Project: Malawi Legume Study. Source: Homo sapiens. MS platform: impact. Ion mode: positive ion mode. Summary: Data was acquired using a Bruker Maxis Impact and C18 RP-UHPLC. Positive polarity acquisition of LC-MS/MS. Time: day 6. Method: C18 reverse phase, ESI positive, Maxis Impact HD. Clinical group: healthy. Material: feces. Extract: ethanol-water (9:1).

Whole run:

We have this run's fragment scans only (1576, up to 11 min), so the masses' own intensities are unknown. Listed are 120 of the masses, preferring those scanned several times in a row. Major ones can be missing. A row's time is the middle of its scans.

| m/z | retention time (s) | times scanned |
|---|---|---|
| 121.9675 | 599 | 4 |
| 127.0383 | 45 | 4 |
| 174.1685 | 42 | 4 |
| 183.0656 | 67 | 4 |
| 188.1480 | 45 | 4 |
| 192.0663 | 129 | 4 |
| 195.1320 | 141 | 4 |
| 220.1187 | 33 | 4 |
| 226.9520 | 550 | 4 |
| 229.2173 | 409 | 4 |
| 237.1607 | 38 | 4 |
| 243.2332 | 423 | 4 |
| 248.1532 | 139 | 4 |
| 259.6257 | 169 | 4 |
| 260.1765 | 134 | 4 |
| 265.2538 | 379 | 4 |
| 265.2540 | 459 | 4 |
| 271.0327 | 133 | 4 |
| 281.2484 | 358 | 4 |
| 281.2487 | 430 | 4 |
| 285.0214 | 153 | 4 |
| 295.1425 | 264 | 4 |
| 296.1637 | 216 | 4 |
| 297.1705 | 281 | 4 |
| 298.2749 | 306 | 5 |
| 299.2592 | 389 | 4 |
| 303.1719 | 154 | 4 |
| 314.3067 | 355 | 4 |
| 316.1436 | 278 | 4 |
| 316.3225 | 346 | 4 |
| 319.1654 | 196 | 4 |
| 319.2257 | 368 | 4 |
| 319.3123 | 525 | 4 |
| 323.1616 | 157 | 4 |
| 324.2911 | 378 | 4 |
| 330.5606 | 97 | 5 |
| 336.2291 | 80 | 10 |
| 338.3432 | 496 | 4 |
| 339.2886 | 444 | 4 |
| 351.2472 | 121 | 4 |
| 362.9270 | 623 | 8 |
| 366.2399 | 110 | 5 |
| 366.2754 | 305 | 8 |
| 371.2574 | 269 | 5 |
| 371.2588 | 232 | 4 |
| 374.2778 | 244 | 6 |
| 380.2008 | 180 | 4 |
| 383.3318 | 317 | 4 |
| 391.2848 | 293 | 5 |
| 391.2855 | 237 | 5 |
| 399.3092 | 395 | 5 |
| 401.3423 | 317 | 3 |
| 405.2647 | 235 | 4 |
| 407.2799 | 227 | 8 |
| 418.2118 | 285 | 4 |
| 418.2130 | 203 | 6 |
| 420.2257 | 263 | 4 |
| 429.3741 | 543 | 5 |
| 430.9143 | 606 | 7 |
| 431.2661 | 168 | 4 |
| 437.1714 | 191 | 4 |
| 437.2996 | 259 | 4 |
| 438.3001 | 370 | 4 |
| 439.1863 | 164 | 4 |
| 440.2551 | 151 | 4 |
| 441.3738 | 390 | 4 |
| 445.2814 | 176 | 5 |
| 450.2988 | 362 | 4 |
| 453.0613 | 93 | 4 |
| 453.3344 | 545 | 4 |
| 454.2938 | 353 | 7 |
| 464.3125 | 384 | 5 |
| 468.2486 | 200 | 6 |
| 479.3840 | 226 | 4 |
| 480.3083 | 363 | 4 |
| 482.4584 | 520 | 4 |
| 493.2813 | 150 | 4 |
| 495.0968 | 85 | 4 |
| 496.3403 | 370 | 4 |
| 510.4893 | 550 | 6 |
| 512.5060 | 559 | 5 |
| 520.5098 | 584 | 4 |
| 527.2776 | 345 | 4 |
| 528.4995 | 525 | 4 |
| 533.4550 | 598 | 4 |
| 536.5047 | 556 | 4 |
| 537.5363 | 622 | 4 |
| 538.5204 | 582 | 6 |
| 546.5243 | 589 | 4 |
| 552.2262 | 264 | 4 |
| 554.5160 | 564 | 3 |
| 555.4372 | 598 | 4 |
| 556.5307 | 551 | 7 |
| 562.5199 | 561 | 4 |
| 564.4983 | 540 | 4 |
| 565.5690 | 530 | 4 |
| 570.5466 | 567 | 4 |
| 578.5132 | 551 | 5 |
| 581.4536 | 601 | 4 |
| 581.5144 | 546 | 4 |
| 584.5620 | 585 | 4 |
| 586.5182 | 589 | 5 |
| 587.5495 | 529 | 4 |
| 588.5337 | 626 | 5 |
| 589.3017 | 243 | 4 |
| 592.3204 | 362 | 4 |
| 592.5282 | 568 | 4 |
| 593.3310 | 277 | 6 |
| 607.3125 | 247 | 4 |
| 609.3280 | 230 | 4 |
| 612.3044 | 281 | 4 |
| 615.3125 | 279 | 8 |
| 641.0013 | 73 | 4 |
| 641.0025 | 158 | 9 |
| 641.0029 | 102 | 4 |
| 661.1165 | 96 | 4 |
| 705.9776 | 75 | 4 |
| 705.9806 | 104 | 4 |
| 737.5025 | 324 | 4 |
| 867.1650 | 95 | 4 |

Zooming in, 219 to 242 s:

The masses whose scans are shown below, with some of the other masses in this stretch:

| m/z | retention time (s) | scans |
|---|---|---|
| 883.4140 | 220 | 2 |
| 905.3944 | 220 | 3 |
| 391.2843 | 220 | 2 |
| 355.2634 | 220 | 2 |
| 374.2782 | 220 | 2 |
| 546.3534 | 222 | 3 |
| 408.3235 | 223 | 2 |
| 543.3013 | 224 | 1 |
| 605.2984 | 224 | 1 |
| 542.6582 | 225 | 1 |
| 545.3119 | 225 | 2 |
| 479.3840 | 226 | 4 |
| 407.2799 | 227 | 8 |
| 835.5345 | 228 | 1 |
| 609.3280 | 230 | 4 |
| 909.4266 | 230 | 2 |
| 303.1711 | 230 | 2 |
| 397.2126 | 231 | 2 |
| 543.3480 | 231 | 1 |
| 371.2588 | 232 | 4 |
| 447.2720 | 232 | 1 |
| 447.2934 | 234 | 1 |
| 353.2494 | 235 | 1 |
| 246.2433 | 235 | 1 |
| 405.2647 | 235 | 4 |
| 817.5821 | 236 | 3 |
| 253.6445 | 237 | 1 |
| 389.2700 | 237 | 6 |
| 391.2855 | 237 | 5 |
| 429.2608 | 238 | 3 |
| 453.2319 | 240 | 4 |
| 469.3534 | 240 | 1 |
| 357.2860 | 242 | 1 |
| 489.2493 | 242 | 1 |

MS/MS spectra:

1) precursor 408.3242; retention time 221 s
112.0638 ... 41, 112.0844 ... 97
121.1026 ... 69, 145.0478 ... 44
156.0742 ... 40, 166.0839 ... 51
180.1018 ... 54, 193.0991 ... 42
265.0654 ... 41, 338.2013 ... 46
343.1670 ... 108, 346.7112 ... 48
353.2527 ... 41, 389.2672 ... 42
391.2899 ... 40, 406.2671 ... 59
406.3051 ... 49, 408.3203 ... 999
Ion formula probably C23H42N3O3+. A better scan would help confirm this.

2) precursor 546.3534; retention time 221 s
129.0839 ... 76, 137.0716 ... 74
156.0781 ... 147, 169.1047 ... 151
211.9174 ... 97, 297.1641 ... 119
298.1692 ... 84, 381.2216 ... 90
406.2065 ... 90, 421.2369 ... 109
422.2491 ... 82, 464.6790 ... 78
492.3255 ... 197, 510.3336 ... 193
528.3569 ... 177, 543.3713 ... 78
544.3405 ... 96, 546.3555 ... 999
Ion formula C30H48N3O6+; adduct and structure open. A better scan would help confirm this.

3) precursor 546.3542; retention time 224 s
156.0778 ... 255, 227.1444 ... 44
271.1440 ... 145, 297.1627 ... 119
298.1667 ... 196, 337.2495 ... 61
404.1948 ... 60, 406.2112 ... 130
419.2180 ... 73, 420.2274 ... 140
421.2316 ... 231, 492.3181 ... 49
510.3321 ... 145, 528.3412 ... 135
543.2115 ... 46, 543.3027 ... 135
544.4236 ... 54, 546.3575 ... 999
[M+H]+ of C30H47N3O6; a weak lead is His-CA, CC(CCC(=O)NC(Cc1cnc[nH]1)C(=O)O)C1CCC2C3C(O)CC4CC(O)CCC4(C)C3CC(O)C12C or something close to it. A better scan would help confirm this. Estimated probability 0.54.
Assigned peaks: 227.1444: C16H19O+; 271.1440: C16H19N2O2+; 297.1627: C23H21+; 337.2495: C19H33N2O3+; 404.1948: C21H28N2O6+•; 406.2112: C21H30N2O6+•; 419.2180: C22H31N2O6+; 421.2316: C22H33N2O6+; 492.3181: C27H44N2O6+•; 510.3321: C30H44N3O4+ (2 H2O lost); 528.3412: C30H46N3O5+ (H2O lost); 546.3575: C30H48N3O6+ precursor
Ranked candidates for C30H47N3O6 [M+H]+: His-CA, CC(CCC(=O)NC(Cc1cnc[nH]1)C(=O)O)C1CCC2C3C(O)CC4CC(O)CCC4(C)C3CC(O)C12C 13%; CC(CCC(=O)c1ncc(CC(N)C(=O)O)[nH]1)C1CCC2C3C(O)CC4CC(O)CCC4(C)C3CC(O)C12C 4%; other 83%

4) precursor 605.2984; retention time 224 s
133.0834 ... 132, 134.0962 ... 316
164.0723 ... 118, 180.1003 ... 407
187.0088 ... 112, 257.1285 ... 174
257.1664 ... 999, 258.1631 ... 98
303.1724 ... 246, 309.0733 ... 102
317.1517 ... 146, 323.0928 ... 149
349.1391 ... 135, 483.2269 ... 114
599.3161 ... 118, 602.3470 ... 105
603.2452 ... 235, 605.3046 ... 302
Ion formula probably C33H41N4O7+. This spectrum alone may not be enough to confirm it. Estimated probability 0.66.
Assigned peaks: 134.0962: C9H12N+; 187.0088: C4H3N4O5+; 257.1285: C15H17N2O2+; 257.1664: C16H21N2O+; 309.0733: C13H13N2O7+; 349.1391: C17H21N2O6+

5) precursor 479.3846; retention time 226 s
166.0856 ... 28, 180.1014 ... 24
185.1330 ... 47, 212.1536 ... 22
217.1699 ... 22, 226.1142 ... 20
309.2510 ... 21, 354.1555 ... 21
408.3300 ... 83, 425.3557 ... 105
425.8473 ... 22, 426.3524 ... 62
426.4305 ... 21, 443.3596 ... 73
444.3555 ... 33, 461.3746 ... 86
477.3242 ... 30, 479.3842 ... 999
Ion formula probably C28H51N2O4+. A better scan would help confirm this.

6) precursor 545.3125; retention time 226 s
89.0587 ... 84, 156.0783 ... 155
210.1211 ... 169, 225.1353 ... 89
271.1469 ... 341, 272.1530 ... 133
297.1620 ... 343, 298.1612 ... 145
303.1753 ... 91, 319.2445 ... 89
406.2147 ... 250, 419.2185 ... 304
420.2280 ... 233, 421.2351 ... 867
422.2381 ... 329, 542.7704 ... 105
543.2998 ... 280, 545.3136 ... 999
By mass alone: 89.0587 C4H9O2+. No formula scored well. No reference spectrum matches.

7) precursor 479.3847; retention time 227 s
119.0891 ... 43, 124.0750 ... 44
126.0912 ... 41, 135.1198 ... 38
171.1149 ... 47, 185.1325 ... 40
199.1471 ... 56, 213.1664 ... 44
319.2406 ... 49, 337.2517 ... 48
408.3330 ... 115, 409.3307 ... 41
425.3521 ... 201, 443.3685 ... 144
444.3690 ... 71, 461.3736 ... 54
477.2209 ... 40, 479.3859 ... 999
[M+H]+ of C28H50N2O4; a weak lead is Putrescine-CA, CC(CCC(=O)NCCCCN)C1CCC2C3C(O)CC4CC(O)CCC4(C)C3CC(O)C12C or something close to it.

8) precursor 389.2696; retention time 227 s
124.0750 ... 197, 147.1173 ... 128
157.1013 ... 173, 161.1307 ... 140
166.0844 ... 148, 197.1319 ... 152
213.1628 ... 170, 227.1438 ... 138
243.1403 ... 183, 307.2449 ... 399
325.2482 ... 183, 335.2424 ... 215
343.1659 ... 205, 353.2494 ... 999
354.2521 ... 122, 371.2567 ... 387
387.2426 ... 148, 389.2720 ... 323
Likely formula C24H36O4 ([M+H]+, ion C24H37O4+). Estimated probability 0.85. Likely class: Steroids and steroid derivatives.
Assigned peaks: 147.1173: C11H15+; 157.1013: C12H13+; 197.1319: C15H17+; 213.1628: C16H21+; 227.1438: C16H19O+; 353.2494: C24H33O2+ (2 H2O lost); 371.2567: C24H35O3+ (H2O lost); 389.2720: C24H37O4+ precursor
Ranked candidates: 3,12-Diketocholanic acid, CC(CCC(=O)O)C1CCC2C3CCC4CC(=O)CCC4(C)C3CC(=O)C12C as [M+H]+ 46%; 3-alpha-7-beta-12-keto, CC(CCC(=O)O)C1CCC2C3C(O)CC4CC(O)CCC4(C)C3CC(=O)C12C as [M+H-H2O]+ 9%; 7,12-Dioxo-5beta-cholan-24-oic acid, CC(CCC(=O)O)C1CCC2C3C(=O)CC4CCCCC4(C)C3CC(=O)C12C as [M+H]+ 6%; other 39%

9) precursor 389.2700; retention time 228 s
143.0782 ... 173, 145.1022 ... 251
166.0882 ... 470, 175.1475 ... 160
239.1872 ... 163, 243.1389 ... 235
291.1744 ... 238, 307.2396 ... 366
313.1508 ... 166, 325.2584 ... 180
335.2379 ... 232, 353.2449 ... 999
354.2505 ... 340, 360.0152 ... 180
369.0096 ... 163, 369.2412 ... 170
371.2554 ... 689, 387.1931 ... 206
Neutral losses: 3 H2O to 335.2379. By mass alone: 145.1022 C11H13+. No formula scored well. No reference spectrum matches.

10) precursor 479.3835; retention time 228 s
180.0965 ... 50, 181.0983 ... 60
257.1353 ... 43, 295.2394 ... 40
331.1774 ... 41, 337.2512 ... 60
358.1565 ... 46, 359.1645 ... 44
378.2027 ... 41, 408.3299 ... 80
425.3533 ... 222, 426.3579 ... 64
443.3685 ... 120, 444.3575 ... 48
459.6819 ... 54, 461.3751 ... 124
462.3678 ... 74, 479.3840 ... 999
Ion formula probably C28H51N2O4+. A better scan would help confirm this.

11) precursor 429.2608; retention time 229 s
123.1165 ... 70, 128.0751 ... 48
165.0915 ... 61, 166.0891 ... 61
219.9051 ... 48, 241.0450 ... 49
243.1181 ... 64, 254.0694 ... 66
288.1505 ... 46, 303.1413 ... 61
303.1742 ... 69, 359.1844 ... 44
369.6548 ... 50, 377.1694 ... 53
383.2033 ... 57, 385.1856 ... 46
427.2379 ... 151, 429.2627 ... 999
Ion formula probably C24H38NaO5+. Another ion of the same compound would help confirm this.

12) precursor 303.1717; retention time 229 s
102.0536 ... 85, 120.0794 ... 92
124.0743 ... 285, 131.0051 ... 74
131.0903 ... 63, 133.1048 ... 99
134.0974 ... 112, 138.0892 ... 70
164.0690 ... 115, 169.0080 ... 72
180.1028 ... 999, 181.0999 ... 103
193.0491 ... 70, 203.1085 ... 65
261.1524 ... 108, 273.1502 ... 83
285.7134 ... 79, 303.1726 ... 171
Likely formula C17H22N2O3 ([M+H]+, ion C17H23N2O3+). A better scan would help confirm this. Estimated probability 0.72.
Assigned peaks: 134.0974: C9H12N+; 180.1028: C10H14NO2+; 181.0999: C14H13+; 303.1726: C17H23N2O3+ precursor

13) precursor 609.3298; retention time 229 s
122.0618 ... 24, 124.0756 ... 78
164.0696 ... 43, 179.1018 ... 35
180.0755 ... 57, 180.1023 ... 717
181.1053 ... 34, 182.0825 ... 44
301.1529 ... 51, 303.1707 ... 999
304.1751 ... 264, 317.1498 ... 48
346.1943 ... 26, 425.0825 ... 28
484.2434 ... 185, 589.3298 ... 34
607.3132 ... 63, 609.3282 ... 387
Likely formula C33H44N4O7 ([M+H]+, ion C33H45N4O7+). Estimated probability 0.83. Likely class: Tetrapyrroles and derivatives.
Assigned peaks: 124.0756: C7H10NO+; 180.0755: C8H10N3O2+; 180.1023: C10H14NO2+; 301.1529: C17H21N2O3+; 303.1707: C17H23N2O3+; 317.1498: C17H21N2O4+; 484.2434: C26H34N3O6+; 609.3282: C33H45N4O7+ precursor

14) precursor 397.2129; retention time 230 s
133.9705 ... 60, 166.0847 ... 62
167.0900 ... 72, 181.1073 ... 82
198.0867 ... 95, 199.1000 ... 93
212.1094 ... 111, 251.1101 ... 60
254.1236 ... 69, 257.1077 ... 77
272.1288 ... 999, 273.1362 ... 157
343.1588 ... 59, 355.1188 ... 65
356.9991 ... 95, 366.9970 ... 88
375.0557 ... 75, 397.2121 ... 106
Likely formula C23H28N2O4 ([M+H]+, ion C23H29N2O4+). Estimated probability 0.76.
Assigned peaks: 272.1288: C16H18NO3+; 273.1362: C16H19NO3+•; 397.2121: C23H29N2O4+ precursor

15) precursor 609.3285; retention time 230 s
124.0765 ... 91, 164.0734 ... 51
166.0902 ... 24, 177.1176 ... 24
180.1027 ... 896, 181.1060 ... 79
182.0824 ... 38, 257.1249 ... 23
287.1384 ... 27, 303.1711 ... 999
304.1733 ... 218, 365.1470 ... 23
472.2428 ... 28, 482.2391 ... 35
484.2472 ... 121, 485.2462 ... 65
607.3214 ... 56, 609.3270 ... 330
Likely formula C33H44N4O7 ([M+H]+, ion C33H45N4O7+). Estimated probability 0.84. Likely class: Tetrapyrroles and derivatives.
Assigned peaks: 124.0765: C7H10NO+; 180.1027: C10H14NO2+; 303.1711: C17H23N2O3+; 485.2462: C30H33N2O4+

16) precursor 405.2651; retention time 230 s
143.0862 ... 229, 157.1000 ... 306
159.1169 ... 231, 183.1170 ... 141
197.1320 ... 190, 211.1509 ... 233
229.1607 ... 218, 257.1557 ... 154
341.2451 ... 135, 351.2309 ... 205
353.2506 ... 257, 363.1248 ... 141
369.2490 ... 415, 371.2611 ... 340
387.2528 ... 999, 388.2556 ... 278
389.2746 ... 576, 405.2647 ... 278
Ion formula C24H37O5+; adduct and structure open. A better scan would help confirm this.

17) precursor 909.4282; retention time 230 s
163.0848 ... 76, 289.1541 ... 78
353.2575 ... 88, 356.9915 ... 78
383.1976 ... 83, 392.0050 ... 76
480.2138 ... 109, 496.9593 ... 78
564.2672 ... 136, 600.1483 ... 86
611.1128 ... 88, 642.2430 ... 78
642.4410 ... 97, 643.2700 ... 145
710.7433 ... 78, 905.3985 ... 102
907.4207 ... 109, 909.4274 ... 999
Ion formula probably C50H61N4O12+. Another ion of the same compound would help confirm this. Estimated probability 0.65.
Assigned peaks: 289.1541: C16H21N2O3+; 353.2575: C23H33N2O+; 383.1976: C22H27N2O4+; 600.1483: C32H26NO11+; 611.1128: C31H21N3O11+•; 642.2430: C35H36N3O9+; 642.4410: C44H56N3O+; 643.2700: C41H39O7+

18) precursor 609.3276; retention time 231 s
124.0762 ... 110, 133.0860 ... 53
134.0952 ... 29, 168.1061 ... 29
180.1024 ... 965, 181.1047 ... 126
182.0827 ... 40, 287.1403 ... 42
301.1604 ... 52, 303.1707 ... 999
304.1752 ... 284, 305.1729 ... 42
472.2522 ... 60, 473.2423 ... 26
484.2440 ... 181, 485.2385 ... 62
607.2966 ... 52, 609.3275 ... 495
Likely formula C33H44N4O7 ([M+H]+, ion C33H45N4O7+). Estimated probability 0.84. Likely class: Tetrapyrroles and derivatives.
Assigned peaks: 124.0762: C7H10NO+; 180.1024: C10H14NO2+; 287.1403: C16H19N2O3+; 301.1604: C22H21O+; 303.1707: C17H23N2O3+; 484.2440: C26H34N3O6+; 485.2385: C25H33N4O6+; 609.3275: C33H45N4O7+ precursor

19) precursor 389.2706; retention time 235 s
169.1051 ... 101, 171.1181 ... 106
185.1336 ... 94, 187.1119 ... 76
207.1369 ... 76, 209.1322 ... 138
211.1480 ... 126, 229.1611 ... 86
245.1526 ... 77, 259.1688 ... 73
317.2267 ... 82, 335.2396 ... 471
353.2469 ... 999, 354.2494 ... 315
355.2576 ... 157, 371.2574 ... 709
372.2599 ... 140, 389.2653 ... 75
Tentatively 7-Ketodeoxycholic acid, CC(CCC(=O)O)C1CCC2C3C(=O)CC4CC(O)CCC4(C)C3CC(O)C12C (C24H38O5, [M+H-H2O]+). Estimated probability 0.68.
Assigned peaks: 185.1336: C14H17+; 187.1119: C13H15O+; 207.1369: C13H19O2+; 209.1322: C16H17+; 211.1480: C16H19+; 245.1526: C16H21O2+; 259.1688: C17H23O2+; 317.2267: C24H29+; 353.2469: C24H33O2+ (2 H2O lost); 371.2574: C24H35O3+ (H2O lost); 389.2653: C24H37O4+ precursor
Ranked candidates: 7-Ketodeoxycholic acid, CC(CCC(=O)O)C1CCC2C3C(=O)CC4CC(O)CCC4(C)C3CC(O)C12C as [M+H-H2O]+ 68%; CC(CCC(=O)O)C1CCC2C3=CCC4CC(O)CCC4(C)C3=CC(O)C21C as [M+H]+ 4%; other 28%

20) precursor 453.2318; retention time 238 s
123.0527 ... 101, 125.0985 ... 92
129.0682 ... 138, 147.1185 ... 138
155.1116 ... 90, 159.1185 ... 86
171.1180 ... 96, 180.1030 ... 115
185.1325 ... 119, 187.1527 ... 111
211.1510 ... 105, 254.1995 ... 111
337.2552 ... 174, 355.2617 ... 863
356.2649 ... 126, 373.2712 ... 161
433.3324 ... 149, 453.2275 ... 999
Ion formula probably C24H37O6S+. Estimated probability 0.54. Likely class: Steroids and steroid derivatives.
Assigned peaks: 185.1325: C14H17+; 187.1527: C11H23S+; 211.1510: C13H23S+; 337.2552: C21H37OS+; 355.2617: C24H35O2+ (H2O4S lost); 373.2712: C24H37O3+ (SO3 lost); 453.2275: C24H37O6S+ precursor

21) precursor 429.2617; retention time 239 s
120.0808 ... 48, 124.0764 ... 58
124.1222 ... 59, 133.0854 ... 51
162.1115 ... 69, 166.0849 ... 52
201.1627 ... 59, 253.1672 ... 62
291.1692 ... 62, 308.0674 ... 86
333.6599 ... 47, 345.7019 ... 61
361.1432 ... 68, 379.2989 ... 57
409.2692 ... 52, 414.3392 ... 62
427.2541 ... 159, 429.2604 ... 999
By mass alone: 124.0764 C7H10NO+, 120.0808 C8H10N+. No formula scored well. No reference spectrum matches.

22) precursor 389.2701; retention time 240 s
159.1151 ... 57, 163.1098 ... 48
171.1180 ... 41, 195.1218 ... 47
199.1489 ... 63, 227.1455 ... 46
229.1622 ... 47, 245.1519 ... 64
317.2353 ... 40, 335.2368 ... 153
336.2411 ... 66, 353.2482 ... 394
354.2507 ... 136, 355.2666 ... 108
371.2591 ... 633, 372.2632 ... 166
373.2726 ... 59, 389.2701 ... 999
[M+H-2H2O]+ of C24H40O6; a weak lead is 2b-Hydroxycholate, CC(CCC(=O)O)C1CCC2C3C(O)CC4CC(O)C(O)CC4(C)C3CC(O)C12C or something close to it. Estimated probability 0.63. Likely class: Steroids and steroid derivatives. A better scan would help confirm this.
Assigned peaks: 199.1489: C15H19+; 245.1519: C16H21O2+; 335.2368: C24H31O+ (3 H2O lost); 353.2482: C24H33O2+ (2 H2O lost); 371.2591: C24H35O3+ (H2O lost); 389.2701: C24H37O4+ precursor

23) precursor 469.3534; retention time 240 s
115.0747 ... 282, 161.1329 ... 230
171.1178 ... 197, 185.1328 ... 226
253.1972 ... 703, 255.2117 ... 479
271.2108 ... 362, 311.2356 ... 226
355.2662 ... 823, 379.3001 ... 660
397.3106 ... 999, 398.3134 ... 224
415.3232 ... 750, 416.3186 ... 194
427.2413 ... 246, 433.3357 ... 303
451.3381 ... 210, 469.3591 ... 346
Likely formula C27H48O6 ([M+H]+, ion C27H49O6+).

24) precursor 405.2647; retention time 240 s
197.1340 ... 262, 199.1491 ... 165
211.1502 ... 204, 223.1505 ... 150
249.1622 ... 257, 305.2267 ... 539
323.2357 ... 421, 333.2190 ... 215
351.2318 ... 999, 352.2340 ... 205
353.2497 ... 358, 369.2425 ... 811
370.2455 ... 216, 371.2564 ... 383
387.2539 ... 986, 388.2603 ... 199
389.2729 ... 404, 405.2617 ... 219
Likely formula C24H36O5 ([M+H]+, ion C24H37O5+). Estimated probability 0.72. Likely class: Steroids and steroid derivatives.
Assigned peaks: 199.1491: C15H19+; 305.2267: C23H29+; 323.2357: C23H31O+; 333.2190: C24H29O+; 351.2318: C24H31O2+ (3 H2O lost); 369.2425: C24H33O3+ (2 H2O lost); 387.2539: C24H35O4+ (H2O lost); 388.2603: C24H36O4+•; 405.2617: C24H37O5+ precursor
Ranked candidates for C24H36O5 [M+H]+: 3alpha-Hydroxy-1,7-dioxo-5beta-cholan-24-oic Acid, CC(CCC(=O)O)C1CCC2C3C(=O)CC4CC(O)CC(=O)C4(C)C3CCC12C 5%; CC(CCC(=O)O)C1CCC2C3C(=O)C(O)C4CC(=O)CCC4(C)C3CCC12C 5%; other 90%

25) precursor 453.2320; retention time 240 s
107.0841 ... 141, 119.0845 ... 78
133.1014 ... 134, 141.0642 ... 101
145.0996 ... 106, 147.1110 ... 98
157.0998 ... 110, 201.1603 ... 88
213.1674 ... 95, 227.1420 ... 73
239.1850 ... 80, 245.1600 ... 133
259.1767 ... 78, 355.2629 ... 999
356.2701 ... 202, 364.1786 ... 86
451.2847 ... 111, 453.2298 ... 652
Ion formula probably C24H37O6S+. Estimated probability 0.55. Likely class: Steroids and steroid derivatives.
Assigned peaks: 119.0845: C9H11+; 133.1014: C10H13+; 213.1674: C13H25S+; 227.1420: C16H19O+; 355.2629: C24H35O2+ (H2O4S lost); 356.2701: C24H36O2+•; 453.2298: C24H37O6S+ precursor

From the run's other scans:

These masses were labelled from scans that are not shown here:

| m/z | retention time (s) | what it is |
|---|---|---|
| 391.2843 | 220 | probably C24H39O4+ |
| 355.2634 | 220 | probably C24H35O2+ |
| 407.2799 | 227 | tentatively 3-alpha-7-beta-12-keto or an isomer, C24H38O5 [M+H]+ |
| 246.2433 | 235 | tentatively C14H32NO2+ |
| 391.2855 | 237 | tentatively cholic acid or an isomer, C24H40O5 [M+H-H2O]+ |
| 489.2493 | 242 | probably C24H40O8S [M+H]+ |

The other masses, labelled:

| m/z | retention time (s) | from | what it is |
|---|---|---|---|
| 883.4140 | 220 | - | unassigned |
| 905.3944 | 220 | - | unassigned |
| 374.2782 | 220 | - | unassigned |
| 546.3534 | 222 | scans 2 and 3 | tentatively His-CA or an isomer, C30H47N3O6 [M+H]+ |
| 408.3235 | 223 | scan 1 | tentatively C23H42N3O3+ |
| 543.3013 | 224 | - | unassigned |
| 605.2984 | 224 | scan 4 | tentatively C33H41N4O7+ |
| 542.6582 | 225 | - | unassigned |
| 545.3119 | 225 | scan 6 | unassigned |
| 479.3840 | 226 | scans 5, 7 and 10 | tentatively Putrescine-CA or an isomer, C28H50N2O4 [M+H]+ |
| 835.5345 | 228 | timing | probably [2M+Na]+ of the molecule that gives 407.2799 (tentatively 3-alpha-7-beta-12-keto or an isomer) |
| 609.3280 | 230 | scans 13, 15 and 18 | probably C33H44N4O7 [M+H]+ |
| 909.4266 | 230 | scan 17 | tentatively C50H61N4O12+ |
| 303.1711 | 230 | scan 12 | probably C17H22N2O3 [M+H]+ |
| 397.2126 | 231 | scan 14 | probably C23H28N2O4 [M+H]+ |
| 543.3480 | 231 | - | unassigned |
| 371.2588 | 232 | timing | probably [M+H-2H2O]+ of the molecule that gives 407.2799 (tentatively 3-alpha-7-beta-12-keto or an isomer) |
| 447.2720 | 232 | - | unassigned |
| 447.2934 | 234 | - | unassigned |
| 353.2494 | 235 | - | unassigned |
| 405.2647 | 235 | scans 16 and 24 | probably C24H36O5 [M+H]+ |
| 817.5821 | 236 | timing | probably [2M+H]+ of the molecule that gives 391.2855 (tentatively cholic acid or an isomer) |
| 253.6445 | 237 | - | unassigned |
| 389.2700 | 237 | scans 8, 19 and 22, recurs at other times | tentatively 7-Ketodeoxycholic acid, C24H38O5 [M+H-H2O]+ (perhaps background, or a peak's tail) |
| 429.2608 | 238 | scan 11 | tentatively C24H38NaO5+ |
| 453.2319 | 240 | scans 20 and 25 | tentatively C24H37O6S+ |
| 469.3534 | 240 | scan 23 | probably C27H48O6 [M+H]+ |
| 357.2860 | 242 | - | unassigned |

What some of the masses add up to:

- At 227 s, 3 masses probably come from one molecule, tentatively 3-alpha-7-beta-12-keto or an isomer (C24H38O5): 407.2799 [M+H]+, 371.2588 [M+H-2H2O]+ and 835.5345 [2M+Na]+.
- At 237 s, 2 masses probably come from one molecule, tentatively cholic acid or an isomer (C24H40O5): 391.2855 [M+H-H2O]+ and 817.5821 [2M+H]+.